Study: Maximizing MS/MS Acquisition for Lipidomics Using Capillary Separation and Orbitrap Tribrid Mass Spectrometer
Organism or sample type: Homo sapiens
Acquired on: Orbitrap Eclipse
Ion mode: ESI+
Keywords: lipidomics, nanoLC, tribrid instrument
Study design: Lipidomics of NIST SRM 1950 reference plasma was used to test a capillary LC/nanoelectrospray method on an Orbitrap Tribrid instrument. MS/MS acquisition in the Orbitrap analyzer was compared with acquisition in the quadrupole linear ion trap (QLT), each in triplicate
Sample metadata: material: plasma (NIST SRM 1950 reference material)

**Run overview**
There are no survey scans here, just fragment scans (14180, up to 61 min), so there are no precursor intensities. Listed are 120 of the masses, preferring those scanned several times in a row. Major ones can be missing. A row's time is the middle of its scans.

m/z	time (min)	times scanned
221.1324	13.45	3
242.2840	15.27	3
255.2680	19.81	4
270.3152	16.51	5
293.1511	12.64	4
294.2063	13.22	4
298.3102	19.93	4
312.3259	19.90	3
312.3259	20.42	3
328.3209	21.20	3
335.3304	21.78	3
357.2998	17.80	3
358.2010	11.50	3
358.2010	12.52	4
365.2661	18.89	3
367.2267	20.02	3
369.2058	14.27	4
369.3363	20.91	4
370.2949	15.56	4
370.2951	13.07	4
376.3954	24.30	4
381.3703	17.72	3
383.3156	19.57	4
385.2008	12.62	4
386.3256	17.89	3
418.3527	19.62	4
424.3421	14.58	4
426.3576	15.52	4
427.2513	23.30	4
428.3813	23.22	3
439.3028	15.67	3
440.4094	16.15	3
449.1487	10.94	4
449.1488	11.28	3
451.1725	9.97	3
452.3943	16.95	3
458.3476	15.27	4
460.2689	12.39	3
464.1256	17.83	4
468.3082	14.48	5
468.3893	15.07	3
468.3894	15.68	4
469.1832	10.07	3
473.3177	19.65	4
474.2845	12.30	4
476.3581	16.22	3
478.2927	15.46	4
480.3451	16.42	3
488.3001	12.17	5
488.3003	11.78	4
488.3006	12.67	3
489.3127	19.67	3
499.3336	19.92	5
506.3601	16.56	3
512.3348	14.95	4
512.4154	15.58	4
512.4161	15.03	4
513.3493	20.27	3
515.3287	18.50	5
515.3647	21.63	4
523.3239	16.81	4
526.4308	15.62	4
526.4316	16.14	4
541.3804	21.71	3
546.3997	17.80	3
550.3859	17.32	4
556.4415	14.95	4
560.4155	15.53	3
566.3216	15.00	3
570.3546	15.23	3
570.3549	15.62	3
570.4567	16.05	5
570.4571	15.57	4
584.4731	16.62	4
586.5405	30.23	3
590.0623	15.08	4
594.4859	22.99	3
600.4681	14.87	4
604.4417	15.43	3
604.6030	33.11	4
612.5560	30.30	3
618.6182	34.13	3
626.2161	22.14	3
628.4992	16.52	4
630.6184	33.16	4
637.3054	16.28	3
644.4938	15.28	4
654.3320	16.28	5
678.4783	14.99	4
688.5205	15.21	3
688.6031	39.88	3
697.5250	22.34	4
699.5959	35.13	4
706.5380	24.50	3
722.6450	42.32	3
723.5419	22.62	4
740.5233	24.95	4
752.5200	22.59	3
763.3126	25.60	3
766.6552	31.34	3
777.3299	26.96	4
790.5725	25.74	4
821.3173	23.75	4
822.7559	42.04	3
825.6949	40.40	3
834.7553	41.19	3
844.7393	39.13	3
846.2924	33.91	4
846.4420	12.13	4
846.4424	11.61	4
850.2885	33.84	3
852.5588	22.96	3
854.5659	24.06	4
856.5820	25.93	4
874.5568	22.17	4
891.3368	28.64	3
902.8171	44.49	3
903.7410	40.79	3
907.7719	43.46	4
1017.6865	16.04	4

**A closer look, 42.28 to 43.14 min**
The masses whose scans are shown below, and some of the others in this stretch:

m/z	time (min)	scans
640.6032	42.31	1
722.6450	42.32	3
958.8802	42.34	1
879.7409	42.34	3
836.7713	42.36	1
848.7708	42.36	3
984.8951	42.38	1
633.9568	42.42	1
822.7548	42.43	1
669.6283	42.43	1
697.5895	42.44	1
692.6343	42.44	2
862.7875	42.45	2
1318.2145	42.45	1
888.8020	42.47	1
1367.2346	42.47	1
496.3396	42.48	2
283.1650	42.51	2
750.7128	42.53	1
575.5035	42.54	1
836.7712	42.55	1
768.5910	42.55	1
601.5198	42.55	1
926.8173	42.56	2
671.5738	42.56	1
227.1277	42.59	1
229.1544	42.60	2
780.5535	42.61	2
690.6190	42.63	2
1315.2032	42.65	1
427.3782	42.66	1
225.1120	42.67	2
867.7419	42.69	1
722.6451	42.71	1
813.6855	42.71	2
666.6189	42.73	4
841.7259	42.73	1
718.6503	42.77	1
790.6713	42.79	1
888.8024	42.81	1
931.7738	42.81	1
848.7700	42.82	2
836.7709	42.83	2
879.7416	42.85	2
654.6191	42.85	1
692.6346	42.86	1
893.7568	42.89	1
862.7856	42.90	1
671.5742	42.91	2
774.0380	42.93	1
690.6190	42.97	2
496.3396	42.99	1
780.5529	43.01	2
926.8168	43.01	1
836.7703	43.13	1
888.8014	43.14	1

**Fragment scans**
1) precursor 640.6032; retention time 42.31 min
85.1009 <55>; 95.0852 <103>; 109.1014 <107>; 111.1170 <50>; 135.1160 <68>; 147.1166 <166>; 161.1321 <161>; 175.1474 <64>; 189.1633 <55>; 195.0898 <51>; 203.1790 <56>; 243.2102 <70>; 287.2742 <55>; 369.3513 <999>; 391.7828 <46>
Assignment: Lipid: CE 16:1 (C43H74O2, [M+NH4]+). Double-bond position and branching are not determined.
Fragment ions:
- m/z 85.1009 C6H13+
- m/z 95.0852 C7H11+
- m/z 109.1014 C8H13+
- m/z 111.1170 C8H15+
- m/z 135.1160 C10H15+
- m/z 147.1166 C11H15+
- m/z 161.1321 C12H17+
- m/z 175.1474 C13H19+
- m/z 189.1633 C14H21+
- m/z 203.1790 C15H23+
- m/z 243.2102 C18H27+
- m/z 369.3513 C27H45+

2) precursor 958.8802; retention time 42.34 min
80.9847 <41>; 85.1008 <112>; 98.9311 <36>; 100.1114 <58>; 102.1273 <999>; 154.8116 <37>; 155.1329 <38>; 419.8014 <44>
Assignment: Composition C61H116NO6+; not identified further. Confidence 0.94.
Fragment ions:
- m/z 85.1008 C6H13+

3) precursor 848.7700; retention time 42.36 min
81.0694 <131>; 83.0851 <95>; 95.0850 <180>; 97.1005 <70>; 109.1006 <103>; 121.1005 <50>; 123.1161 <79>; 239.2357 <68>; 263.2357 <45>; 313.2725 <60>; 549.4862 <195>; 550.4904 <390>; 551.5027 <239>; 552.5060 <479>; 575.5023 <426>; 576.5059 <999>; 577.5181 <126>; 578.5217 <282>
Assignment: Level 3: TG 50:2 | C53H98O6 | [M+NH4]+.
Fragment ions:
- m/z 81.0694 C6H9+
- m/z 83.0851 C6H11+
- m/z 95.0850 C7H11+
- m/z 97.1005 C7H13+
- m/z 109.1006 C8H13+
- m/z 121.1005 C9H13+
- m/z 123.1161 C9H15+
- m/z 239.2357 C16H31O+
- m/z 263.2357 C18H31O+
- m/z 313.2725 C19H37O3+
- m/z 549.4862 C35H65O4+
- m/z 551.5027 C35H67O4+
- m/z 575.5023 C37H67O4+
- m/z 577.5181 C37H69O4+

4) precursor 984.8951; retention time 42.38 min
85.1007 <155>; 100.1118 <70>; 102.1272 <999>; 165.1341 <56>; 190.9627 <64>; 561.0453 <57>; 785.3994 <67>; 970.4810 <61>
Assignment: Composition C63H118NO6+; not identified further. Confidence 0.96.
Fragment ions:
- m/z 85.1007 C6H13+

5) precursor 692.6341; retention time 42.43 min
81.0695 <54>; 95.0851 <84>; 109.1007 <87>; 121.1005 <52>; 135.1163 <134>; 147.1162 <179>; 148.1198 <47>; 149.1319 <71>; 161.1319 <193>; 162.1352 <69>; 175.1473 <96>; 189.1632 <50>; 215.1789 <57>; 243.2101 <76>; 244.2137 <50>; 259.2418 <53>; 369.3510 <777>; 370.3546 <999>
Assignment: Lipid: CE 20:3 (C47H78O2, [M+NH4]+). The chain is known only by its carbons and double bonds.
Fragment ions:
- m/z 81.0695 C6H9+
- m/z 95.0851 C7H11+
- m/z 109.1007 C8H13+
- m/z 121.1005 C9H13+
- m/z 135.1163 C10H15+
- m/z 147.1162 C11H15+
- m/z 149.1319 C11H17+
- m/z 161.1319 C12H17+
- m/z 175.1473 C13H19+
- m/z 189.1632 C14H21+
- m/z 215.1789 C16H23+
- m/z 243.2101 C18H27+
- m/z 259.2418 C19H31+
- m/z 369.3510 C27H45+

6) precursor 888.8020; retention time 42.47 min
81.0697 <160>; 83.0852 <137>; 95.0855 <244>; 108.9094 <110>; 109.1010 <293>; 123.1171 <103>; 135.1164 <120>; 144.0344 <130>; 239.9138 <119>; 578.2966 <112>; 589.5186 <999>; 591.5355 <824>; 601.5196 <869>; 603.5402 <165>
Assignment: triacylglycerol; TG 53:3; C56H102O6; [M+NH4]+. Sum composition; the individual chains are not resolved.
Fragment ions:
- m/z 81.0697 C6H9+
- m/z 83.0852 C6H11+
- m/z 95.0855 C7H11+
- m/z 109.1010 C8H13+
- m/z 123.1171 C9H15+
- m/z 135.1164 C10H15+
- m/z 589.5186 C38H69O4+
- m/z 601.5196 C39H69O4+

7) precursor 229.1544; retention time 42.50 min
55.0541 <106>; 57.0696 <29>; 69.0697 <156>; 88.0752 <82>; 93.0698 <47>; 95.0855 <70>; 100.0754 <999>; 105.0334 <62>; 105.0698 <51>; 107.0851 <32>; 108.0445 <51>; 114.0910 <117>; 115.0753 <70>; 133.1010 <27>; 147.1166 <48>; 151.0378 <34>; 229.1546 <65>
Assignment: Ion formula probably C11H21N2O3+. Confidence 0.81.
Fragment ions:
- m/z 55.0541 C4H7+
- m/z 69.0697 C5H9+
- m/z 88.0752 C4H10NO+
- m/z 93.0698 C7H9+
- m/z 95.0855 C7H11+
- m/z 100.0754 C5H10NO+
- m/z 105.0334 C7H5O+
- m/z 105.0698 C8H9+
- m/z 108.0445 C6H6NO+
- m/z 114.0910 C6H12NO+
- m/z 115.0753 C6H11O2+
- m/z 229.1546 C11H21N2O3+ precursor

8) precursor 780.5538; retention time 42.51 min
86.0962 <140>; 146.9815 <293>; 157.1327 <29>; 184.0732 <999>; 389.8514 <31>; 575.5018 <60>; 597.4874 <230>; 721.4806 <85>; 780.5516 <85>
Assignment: Composition C42H80NNaO8P+; not identified further. Confidence 0.99.
Fragment ions:
- m/z 86.0962 C5H12N+
- m/z 146.9815 C2H5NaO4P+
- m/z 575.5018 C37H67O4+
- m/z 597.4874 C39H65O4+
- m/z 780.5516 C42H80NNaO8P+ precursor

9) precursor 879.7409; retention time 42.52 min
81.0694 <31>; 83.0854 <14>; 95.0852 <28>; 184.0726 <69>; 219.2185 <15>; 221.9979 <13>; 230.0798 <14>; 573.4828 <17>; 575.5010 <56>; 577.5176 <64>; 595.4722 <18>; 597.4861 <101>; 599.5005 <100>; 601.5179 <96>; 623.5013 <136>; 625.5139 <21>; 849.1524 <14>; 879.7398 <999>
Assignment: Fragments with one fitting formula: 95.0852 C7H11+, 83.0854 C6H11+, 81.0694 C6H9+.

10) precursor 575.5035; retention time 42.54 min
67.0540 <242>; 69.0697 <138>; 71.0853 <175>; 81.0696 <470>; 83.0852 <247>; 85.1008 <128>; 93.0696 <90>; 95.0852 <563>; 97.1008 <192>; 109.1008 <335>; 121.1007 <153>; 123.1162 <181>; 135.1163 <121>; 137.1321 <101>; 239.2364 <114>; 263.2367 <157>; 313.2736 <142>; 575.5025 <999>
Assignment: Composition C37H67O4+; not identified further. Confidence 1.00.
Fragment ions:
- m/z 67.0540 C5H7+
- m/z 69.0697 C5H9+
- m/z 71.0853 C5H11+
- m/z 81.0696 C6H9+
- m/z 83.0852 C6H11+
- m/z 85.1008 C6H13+
- m/z 93.0696 C7H9+
- m/z 95.0852 C7H11+
- m/z 97.1008 C7H13+
- m/z 109.1008 C8H13+
- m/z 121.1007 C9H13+
- m/z 123.1162 C9H15+
- m/z 135.1163 C10H15+
- m/z 137.1321 C10H17+
- m/z 239.2364 C16H31O+
- m/z 263.2367 C18H31O+
- m/z 313.2736 C19H37O3+
- m/z 575.5025 C37H67O4+ precursor

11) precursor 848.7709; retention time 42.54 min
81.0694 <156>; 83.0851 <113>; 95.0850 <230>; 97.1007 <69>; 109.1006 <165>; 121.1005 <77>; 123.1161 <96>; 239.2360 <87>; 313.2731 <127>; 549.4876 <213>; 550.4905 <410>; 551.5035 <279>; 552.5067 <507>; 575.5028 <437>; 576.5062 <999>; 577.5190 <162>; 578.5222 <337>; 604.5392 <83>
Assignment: triacylglycerol; TG 50:2; C53H98O6; [M+NH4]+.
Fragment ions:
- m/z 81.0694 C6H9+
- m/z 83.0851 C6H11+
- m/z 95.0850 C7H11+
- m/z 97.1007 C7H13+
- m/z 109.1006 C8H13+
- m/z 121.1005 C9H13+
- m/z 123.1161 C9H15+
- m/z 239.2360 C16H31O+
- m/z 313.2731 C19H37O3+
- m/z 549.4876 C35H65O4+
- m/z 551.5035 C35H67O4+
- m/z 575.5028 C37H67O4+
- m/z 577.5190 C37H69O4+

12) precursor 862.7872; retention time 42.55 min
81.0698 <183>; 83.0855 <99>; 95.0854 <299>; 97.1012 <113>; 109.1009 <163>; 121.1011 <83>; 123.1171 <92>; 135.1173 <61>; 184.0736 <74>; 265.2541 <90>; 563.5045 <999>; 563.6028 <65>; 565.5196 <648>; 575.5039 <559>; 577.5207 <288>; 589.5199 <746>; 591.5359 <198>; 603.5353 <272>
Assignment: [M+NH4]+ of TG 51:2, C54H100O6 (rule-based lipid annotation). Only the total of carbons and double bonds is known.
Fragment ions:
- m/z 81.0698 C6H9+
- m/z 83.0855 C6H11+
- m/z 95.0854 C7H11+
- m/z 97.1012 C7H13+
- m/z 109.1009 C8H13+
- m/z 121.1011 C9H13+
- m/z 123.1171 C9H15+
- m/z 135.1173 C10H15+
- m/z 565.5196 C36H69O4+
- m/z 575.5039 C37H67O4+
- m/z 603.5353 C39H71O4+

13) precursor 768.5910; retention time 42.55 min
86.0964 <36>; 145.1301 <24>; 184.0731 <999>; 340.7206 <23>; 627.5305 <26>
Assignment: Level 3: PC O-36:4 | C44H82NO7P | [M+H]+. Sum composition; the individual chains are not resolved.
Fragment ions:
- m/z 184.0731 C5H15NO4P+

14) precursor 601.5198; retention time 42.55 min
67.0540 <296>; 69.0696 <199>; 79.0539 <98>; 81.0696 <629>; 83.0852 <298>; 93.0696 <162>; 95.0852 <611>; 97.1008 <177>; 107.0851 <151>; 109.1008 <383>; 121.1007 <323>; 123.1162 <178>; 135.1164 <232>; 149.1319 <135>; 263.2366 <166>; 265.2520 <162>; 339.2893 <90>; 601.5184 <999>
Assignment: Composition C39H69O4+; not identified further. Confidence 1.00.
Fragment ions:
- m/z 67.0540 C5H7+
- m/z 69.0696 C5H9+
- m/z 79.0539 C6H7+
- m/z 81.0696 C6H9+
- m/z 83.0852 C6H11+
- m/z 93.0696 C7H9+
- m/z 95.0852 C7H11+
- m/z 97.1008 C7H13+
- m/z 107.0851 C8H11+
- m/z 109.1008 C8H13+
- m/z 121.1007 C9H13+
- m/z 123.1162 C9H15+
- m/z 135.1164 C10H15+
- m/z 149.1319 C11H17+
- m/z 263.2366 C18H31O+
- m/z 265.2520 C18H33O+
- m/z 339.2893 C21H39O3+
- m/z 601.5184 C39H69O4+ precursor

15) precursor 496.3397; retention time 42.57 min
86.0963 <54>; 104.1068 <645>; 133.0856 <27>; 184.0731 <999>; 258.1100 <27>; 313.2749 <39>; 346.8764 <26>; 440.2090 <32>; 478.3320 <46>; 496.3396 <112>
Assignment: [M+H]+ of LPC 16:0, C24H50NO7P (rule-based lipid annotation).
Fragment ions:
- m/z 86.0963 C5H12N+
- m/z 104.1068 C5H14NO+
- m/z 184.0731 C5H15NO4P+
- m/z 496.3396 C24H51NO7P+ precursor

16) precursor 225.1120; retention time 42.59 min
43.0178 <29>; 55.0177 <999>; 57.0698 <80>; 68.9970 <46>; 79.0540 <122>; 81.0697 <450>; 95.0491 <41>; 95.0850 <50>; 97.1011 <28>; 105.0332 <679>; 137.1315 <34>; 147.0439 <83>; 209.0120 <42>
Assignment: Composition C12H17O4+; not identified further. Confidence 0.99.
Fragment ions:
- m/z 55.0177 C3H3O+
- m/z 57.0698 C4H9+
- m/z 68.9970 C3HO2+
- m/z 79.0540 C6H7+
- m/z 81.0697 C6H9+
- m/z 95.0491 C6H7O+
- m/z 95.0850 C7H11+
- m/z 105.0332 C7H5O+
- m/z 147.0439 C9H7O2+

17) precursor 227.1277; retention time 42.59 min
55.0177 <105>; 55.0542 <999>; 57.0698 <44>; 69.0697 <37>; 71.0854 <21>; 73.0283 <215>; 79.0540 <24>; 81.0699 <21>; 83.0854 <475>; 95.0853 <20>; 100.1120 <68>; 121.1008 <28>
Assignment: Composition C12H19O4+; not identified further. Confidence 1.00.
Fragment ions:
- m/z 55.0177 C3H3O+
- m/z 55.0542 C4H7+
- m/z 57.0698 C4H9+
- m/z 73.0283 C3H5O2+
- m/z 83.0854 C6H11+

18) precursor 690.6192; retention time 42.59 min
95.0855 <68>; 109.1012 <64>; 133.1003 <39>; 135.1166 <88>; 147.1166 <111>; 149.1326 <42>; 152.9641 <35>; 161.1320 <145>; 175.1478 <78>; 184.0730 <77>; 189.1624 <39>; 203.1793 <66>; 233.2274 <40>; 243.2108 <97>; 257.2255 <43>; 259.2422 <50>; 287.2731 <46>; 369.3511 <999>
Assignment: cholesteryl ester; CE 20:4; C47H76O2; [M+NH4]+. The chain is known only by its carbons and double bonds.
Fragment ions:
- m/z 95.0855 C7H11+
- m/z 109.1012 C8H13+
- m/z 135.1166 C10H15+
- m/z 147.1166 C11H15+
- m/z 149.1326 C11H17+
- m/z 161.1320 C12H17+
- m/z 175.1478 C13H19+
- m/z 203.1793 C15H23+
- m/z 243.2108 C18H27+
- m/z 257.2255 C19H29+
- m/z 259.2422 C19H31+
- m/z 287.2731 C21H35+
- m/z 369.3511 C27H45+

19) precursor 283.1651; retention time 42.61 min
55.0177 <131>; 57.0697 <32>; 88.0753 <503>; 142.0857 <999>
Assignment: Ion formula probably C14H23N2O4+. Confidence 0.74.
Fragment ions:
- m/z 55.0177 C3H3O+
- m/z 88.0753 C4H10NO+
- m/z 142.0857 C7H12NO2+

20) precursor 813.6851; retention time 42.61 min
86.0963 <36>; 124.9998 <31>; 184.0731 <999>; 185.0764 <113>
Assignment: Fragments are those of a sphingomyelin. Mass fits SM 42:2;O2, C47H93N2O6P, as [M+H]+. Only the total of carbons and double bonds is known.
Fragment ions:
- m/z 184.0731 C5H15NO4P+

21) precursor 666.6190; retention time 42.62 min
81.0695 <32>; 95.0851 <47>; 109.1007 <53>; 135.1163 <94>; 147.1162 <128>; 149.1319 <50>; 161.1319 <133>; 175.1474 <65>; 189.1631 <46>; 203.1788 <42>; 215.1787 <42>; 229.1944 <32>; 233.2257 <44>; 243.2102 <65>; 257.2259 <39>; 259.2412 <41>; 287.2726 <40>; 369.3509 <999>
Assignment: Level 3: CE 18:2 | C45H76O2 | [M+NH4]+.
Fragment ions:
- m/z 95.0851 C7H11+
- m/z 109.1007 C8H13+
- m/z 135.1163 C10H15+
- m/z 147.1162 C11H15+
- m/z 149.1319 C11H17+
- m/z 161.1319 C12H17+
- m/z 175.1474 C13H19+
- m/z 189.1631 C14H21+
- m/z 203.1788 C15H23+
- m/z 215.1787 C16H23+
- m/z 233.2257 C17H29+
- m/z 243.2102 C18H27+
- m/z 259.2412 C19H31+
- m/z 287.2726 C21H35+
- m/z 369.3509 C27H45+

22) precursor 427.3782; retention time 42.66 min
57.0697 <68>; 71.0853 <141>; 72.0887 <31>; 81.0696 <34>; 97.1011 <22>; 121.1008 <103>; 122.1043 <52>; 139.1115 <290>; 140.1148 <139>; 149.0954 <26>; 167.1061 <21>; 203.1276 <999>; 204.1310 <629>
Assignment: C26H51O4+; most likely C26H50O4 as [M+H]+. No structure assigned. Confidence 0.99.
Fragment ions:
- m/z 57.0697 C4H9+
- m/z 71.0853 C5H11+
- m/z 121.1008 C9H13+
- m/z 139.1115 C9H15O+
- m/z 203.1276 C10H19O4+

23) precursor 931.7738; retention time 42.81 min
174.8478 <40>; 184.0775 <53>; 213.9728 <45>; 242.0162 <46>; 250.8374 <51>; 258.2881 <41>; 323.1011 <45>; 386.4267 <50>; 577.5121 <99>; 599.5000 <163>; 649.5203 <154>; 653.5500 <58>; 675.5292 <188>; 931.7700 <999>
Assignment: Ion formula probably C61H103O6+.

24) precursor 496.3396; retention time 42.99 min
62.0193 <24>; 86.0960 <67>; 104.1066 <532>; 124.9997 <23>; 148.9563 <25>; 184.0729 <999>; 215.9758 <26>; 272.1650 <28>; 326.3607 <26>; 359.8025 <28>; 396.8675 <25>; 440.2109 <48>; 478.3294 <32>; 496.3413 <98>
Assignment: Fragments are those of a lysophosphatidylcholine. Mass fits LPC 16:0, C24H50NO7P, as [M+H]+. The spectrum gives chain length, not branching or attachment site.
Fragment ions:
- m/z 86.0960 C5H12N+
- m/z 104.1066 C5H14NO+
- m/z 184.0729 C5H15NO4P+
- m/z 496.3413 C24H51NO7P+ precursor

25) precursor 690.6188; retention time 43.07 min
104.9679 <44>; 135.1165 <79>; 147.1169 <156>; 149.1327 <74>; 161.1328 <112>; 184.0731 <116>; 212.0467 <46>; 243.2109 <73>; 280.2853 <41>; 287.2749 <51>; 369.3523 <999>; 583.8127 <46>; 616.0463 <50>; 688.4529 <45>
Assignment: Lipid: CE 20:4 (C47H76O2, [M+NH4]+). The chain is known only by its carbons and double bonds.
Fragment ions:
- m/z 135.1165 C10H15+
- m/z 147.1169 C11H15+
- m/z 149.1327 C11H17+
- m/z 161.1328 C12H17+
- m/z 243.2109 C18H27+

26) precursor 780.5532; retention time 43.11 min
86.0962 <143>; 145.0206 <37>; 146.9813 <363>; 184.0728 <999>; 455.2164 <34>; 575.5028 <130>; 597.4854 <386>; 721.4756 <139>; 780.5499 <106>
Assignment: Composition C42H80NNaO8P+; not identified further. Confidence 0.99. Likely class: Glycerophospholipids.
Fragment ions:
- m/z 86.0962 C5H12N+
- m/z 146.9813 C2H5NaO4P+
- m/z 575.5028 C37H67O4+
- m/z 721.4756 C39H71NaO8P+
- m/z 780.5499 C42H80NNaO8P+ precursor

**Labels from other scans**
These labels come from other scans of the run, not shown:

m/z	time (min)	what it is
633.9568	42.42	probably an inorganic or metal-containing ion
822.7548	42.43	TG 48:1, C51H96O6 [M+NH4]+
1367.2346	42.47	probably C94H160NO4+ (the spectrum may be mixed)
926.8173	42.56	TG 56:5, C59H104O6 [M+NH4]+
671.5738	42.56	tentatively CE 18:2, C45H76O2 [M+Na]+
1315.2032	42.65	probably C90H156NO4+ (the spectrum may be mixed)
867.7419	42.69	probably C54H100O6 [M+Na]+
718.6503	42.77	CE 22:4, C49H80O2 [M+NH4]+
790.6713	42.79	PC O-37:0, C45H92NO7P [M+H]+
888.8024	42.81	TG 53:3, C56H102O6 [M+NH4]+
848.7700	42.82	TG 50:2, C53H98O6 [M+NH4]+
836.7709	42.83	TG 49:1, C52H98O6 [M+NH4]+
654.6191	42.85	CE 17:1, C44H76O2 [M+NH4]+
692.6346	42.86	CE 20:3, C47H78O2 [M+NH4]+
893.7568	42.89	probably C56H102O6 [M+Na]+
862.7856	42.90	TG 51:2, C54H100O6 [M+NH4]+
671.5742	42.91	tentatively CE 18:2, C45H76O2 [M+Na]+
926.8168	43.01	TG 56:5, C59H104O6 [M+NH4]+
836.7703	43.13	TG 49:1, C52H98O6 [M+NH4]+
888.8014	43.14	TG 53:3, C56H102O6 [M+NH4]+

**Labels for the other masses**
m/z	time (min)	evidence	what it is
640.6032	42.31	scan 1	CE 16:1, C43H74O2 [M+NH4]+
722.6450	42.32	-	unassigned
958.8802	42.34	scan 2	C61H116NO6+
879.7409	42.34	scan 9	unassigned
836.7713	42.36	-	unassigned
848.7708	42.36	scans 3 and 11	TG 50:2, C53H98O6 [M+NH4]+
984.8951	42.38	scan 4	C63H118NO6+
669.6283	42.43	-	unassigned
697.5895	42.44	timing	probably [M+Na]+ of the molecule that gives 692.6343 (CE 20:3)
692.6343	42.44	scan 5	CE 20:3, C47H78O2 [M+NH4]+
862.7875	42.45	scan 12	TG 51:2, C54H100O6 [M+NH4]+
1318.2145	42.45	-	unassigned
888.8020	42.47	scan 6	TG 53:3, C56H102O6 [M+NH4]+
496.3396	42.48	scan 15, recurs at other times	LPC 16:0, C24H50NO7P [M+H]+ (perhaps background, or a peak's tail)
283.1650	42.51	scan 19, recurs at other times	tentatively C14H23N2O4+ (perhaps background, or a peak's tail)
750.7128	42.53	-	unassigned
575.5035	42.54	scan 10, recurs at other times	C37H67O4+ (perhaps background, or a peak's tail)
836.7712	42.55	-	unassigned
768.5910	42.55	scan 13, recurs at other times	PC O-36:4, C44H82NO7P [M+H]+ (perhaps background, or a peak's tail)
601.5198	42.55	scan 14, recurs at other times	C39H69O4+ (perhaps background, or a peak's tail)
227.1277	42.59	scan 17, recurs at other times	C12H19O4+ (perhaps background, or a peak's tail)
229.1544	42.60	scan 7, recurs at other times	tentatively C11H21N2O3+ (perhaps background, or a peak's tail)
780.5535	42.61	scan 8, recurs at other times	C42H80NNaO8P+ (perhaps background, or a peak's tail)
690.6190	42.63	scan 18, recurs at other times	CE 20:4, C47H76O2 [M+NH4]+ (perhaps background, or a peak's tail)
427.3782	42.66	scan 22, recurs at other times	probably C26H50O4 [M+H]+ (perhaps background, or a peak's tail)
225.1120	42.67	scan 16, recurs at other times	C12H17O4+ (perhaps background, or a peak's tail)
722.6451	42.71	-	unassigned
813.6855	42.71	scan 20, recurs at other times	SM 42:2;O2, C47H93N2O6P [M+H]+ (perhaps background, or a peak's tail)
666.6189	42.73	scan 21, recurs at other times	CE 18:2, C45H76O2 [M+NH4]+ (perhaps background, or a peak's tail)
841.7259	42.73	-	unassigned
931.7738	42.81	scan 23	tentatively C61H103O6+
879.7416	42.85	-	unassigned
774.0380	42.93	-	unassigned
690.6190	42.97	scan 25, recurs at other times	CE 20:4, C47H76O2 [M+NH4]+ (perhaps background, or a peak's tail)
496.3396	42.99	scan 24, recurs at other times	LPC 16:0, C24H50NO7P [M+H]+ (perhaps background, or a peak's tail)
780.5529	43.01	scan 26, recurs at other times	C42H80NNaO8P+ (perhaps background, or a peak's tail)

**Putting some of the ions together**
- At 42.44 min, 2 masses probably come from one molecule, CE 20:3 (C47H78O2): 692.6343 [M+NH4]+ and 697.5895 [M+Na]+.